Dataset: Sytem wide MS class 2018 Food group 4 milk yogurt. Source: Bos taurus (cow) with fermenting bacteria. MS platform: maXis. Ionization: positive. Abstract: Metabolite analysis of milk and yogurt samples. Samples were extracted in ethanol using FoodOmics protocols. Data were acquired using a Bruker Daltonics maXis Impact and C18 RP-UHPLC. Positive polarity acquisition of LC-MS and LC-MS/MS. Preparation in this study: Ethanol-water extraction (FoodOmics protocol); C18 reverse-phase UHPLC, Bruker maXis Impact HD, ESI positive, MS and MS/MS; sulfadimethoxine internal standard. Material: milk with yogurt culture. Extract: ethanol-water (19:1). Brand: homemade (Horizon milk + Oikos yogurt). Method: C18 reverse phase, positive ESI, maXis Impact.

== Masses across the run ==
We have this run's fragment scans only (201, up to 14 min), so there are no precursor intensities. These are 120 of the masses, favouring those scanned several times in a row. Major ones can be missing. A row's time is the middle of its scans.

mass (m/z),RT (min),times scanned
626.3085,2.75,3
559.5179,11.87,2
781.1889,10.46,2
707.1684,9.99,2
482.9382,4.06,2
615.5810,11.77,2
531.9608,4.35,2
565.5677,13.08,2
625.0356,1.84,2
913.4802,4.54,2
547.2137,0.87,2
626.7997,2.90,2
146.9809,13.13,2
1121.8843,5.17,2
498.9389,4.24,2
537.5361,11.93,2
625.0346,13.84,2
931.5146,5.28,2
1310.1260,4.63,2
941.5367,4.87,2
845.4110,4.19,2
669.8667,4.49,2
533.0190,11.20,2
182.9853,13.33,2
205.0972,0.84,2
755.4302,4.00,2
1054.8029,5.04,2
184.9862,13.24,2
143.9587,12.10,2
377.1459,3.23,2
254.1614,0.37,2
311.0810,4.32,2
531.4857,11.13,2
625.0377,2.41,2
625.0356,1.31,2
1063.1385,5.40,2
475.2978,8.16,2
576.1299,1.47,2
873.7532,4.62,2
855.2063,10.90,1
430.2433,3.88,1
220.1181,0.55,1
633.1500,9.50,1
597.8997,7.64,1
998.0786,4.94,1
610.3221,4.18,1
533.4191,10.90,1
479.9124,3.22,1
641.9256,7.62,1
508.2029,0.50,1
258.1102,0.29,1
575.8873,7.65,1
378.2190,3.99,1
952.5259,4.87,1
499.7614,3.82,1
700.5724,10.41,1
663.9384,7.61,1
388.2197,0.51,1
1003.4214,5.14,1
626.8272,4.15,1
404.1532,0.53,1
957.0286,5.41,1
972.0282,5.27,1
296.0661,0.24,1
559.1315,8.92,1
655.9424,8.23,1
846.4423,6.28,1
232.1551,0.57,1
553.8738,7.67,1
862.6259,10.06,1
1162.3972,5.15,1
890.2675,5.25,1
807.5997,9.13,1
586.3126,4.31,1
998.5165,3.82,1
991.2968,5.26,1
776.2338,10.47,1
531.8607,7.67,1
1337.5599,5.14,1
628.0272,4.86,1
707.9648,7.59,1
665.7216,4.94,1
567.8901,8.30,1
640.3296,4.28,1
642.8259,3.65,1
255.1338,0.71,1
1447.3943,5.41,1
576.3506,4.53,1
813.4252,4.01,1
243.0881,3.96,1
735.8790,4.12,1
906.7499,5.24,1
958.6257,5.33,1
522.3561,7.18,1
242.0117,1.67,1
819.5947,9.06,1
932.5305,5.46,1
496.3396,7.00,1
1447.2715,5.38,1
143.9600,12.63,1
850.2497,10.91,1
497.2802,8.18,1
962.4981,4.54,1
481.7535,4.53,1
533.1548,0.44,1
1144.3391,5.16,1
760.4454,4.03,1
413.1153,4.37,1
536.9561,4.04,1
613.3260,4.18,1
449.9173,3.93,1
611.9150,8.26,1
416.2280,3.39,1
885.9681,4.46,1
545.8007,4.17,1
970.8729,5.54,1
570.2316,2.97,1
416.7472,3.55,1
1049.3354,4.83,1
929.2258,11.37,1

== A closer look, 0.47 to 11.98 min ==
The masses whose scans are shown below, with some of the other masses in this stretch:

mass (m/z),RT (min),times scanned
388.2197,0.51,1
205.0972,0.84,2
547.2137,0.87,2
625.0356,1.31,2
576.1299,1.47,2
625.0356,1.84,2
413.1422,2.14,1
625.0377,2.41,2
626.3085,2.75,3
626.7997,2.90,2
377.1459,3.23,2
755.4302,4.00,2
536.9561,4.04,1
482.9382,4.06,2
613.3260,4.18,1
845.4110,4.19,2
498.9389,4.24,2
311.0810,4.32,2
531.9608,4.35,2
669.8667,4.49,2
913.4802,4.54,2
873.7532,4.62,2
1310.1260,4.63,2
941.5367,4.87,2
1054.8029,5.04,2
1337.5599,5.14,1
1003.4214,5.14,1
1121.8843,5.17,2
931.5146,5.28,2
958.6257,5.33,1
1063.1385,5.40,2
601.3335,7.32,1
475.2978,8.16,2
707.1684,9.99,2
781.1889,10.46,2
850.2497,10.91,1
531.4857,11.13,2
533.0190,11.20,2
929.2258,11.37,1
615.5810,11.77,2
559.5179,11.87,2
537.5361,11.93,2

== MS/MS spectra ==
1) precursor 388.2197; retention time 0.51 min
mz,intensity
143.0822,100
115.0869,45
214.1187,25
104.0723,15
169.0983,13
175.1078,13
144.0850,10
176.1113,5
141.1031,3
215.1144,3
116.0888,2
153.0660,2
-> Small ions: 169.0983 C8H13N2O2+, 143.0822 C6H11N2O2+, 115.0869 C5H11N2O+. No confident formula. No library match.

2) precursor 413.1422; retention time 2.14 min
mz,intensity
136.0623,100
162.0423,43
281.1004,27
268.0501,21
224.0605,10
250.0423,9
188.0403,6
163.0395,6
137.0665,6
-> [M+H]+ of C15H20N6O8, probably N6-Threonylcarbamoyladenosine, CC(O)C(NC(=O)Nc1ncnc2c1ncn2C1OC(CO)C(O)C1O)C(=O)O. Class: Purine nucleosides.
Possible structures for C15H20N6O8 [M+H]+ (probability):
N6-Threonylcarbamoyladenosine, CC(O)C(NC(=O)Nc1ncnc2c1ncn2C1OC(CO)C(O)C1O)C(=O)O 73%
other 27%
Assigned peaks:
281.1004 C10H13N6O4+
250.0423 C5H8N5O7+
188.0403 C3H10NO8+
163.0395 C9H7O3+
162.0423 C6H4N5O+
136.0623 C5H6N5+ protonated adenine

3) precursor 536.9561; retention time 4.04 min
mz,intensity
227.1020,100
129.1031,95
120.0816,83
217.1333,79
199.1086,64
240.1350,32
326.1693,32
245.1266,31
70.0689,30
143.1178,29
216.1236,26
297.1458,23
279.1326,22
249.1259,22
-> Small ions: 129.1031 C6H13N2O+, 120.0816 C8H10N+. Often a marker: 120.0816 (phenylalanine immonium); isomers are possible. No confident formula. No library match.

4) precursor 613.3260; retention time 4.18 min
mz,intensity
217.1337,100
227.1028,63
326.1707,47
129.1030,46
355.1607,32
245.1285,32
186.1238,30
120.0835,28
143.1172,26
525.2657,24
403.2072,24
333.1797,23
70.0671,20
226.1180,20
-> Small ions: 129.1030 C6H13N2O+. No confident formula. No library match.

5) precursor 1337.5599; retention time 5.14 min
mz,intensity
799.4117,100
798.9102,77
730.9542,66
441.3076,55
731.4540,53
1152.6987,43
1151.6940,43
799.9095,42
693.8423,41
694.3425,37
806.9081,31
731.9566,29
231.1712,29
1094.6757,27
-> No confident formula. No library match.

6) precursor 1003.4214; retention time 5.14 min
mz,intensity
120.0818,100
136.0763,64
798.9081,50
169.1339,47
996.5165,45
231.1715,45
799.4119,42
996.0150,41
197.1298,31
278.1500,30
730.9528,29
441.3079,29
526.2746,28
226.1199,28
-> Small ions: 169.1339 C9H17N2O+, 136.0763 C8H10NO+, 120.0818 C8H10N+. Often a marker: 136.0763 (tyrosine immonium), 120.0818 (phenylalanine immonium); isomers are possible. No confident formula. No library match.

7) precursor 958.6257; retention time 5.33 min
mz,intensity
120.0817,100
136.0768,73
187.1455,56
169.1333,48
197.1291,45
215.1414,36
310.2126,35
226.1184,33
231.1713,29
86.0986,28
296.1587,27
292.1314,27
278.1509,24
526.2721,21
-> Small ions: 120.0817 C8H10N+. Often a marker: 120.0817 (phenylalanine immonium); isomers are possible. No confident formula. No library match.

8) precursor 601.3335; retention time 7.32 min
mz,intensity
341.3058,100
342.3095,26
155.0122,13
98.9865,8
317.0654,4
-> Likely the lipid LPI 18:0 (C27H53O12P, [M+H]+).
Assigned peaks:
341.3058 C21H41O3+

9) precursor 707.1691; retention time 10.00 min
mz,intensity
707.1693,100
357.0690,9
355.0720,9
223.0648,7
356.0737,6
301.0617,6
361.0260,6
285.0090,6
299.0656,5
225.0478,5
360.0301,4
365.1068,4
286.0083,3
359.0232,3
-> Reads as siloxane background ion. This scan alone may not settle the call.

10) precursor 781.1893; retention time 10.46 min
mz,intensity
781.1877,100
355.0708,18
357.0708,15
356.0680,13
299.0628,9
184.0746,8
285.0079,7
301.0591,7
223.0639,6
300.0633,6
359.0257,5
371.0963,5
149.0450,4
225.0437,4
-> Reads as siloxane background ion. This scan alone may not settle the call.

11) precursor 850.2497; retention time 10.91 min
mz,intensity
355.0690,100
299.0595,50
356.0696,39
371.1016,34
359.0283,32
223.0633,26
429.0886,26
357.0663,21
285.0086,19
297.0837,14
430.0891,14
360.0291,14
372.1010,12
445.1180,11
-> Reads as siloxane background ion.

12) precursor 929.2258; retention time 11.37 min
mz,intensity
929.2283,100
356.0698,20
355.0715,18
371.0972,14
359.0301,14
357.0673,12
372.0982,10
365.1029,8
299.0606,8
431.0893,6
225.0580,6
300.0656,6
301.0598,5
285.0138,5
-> Reads as siloxane background ion.

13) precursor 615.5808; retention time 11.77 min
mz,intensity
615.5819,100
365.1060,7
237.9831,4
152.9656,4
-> Composition C38H76N2NaO2+; not identified further. Another ion of the same compound would help confirm this.

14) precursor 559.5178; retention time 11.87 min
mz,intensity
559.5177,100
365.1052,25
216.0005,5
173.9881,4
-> Composition C34H68N2NaO2+; not identified further. Another ion of the same compound would help confirm this.

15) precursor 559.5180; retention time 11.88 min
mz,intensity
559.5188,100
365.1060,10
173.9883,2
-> Composition C34H68N2NaO2+; not identified further. Another ion of the same compound would help confirm this.

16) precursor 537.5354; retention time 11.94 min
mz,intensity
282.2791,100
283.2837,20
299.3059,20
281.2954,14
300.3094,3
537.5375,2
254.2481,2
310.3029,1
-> Composition C34H69N2O2+; not identified further.

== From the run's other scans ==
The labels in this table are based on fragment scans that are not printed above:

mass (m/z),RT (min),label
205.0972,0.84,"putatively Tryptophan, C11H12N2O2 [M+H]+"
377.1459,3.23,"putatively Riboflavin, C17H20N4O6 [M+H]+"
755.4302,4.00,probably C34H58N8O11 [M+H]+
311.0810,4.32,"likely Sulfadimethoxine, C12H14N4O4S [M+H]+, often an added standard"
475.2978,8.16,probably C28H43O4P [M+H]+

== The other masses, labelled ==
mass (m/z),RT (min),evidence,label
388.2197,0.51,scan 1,unlabelled
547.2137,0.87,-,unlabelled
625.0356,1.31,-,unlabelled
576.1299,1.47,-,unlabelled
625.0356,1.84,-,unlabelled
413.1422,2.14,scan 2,"likely N6-Threonylcarbamoyladenosine, C15H20N6O8 [M+H]+"
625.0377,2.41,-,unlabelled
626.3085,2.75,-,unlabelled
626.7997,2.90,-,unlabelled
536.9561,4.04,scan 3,unlabelled
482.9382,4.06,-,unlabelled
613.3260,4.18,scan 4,unlabelled
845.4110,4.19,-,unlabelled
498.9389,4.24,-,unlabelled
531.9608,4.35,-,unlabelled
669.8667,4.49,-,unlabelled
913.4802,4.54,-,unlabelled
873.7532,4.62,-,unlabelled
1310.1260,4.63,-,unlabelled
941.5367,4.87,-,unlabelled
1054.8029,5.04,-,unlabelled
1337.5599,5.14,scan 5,unlabelled
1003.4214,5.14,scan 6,unlabelled
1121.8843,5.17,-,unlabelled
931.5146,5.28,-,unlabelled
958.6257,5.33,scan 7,unlabelled
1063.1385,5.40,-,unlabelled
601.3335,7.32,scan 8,"likely LPI 18:0, C27H53O12P [M+H]+"
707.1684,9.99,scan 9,probably a siloxane background ion
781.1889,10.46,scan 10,probably a siloxane background ion
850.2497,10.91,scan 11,probably a siloxane background ion
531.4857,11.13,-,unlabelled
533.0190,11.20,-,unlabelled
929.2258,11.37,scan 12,probably a siloxane background ion
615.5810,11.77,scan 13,probably C38H76N2NaO2+
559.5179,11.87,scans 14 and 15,probably C34H68N2NaO2+
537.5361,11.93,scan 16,probably C34H69N2O2+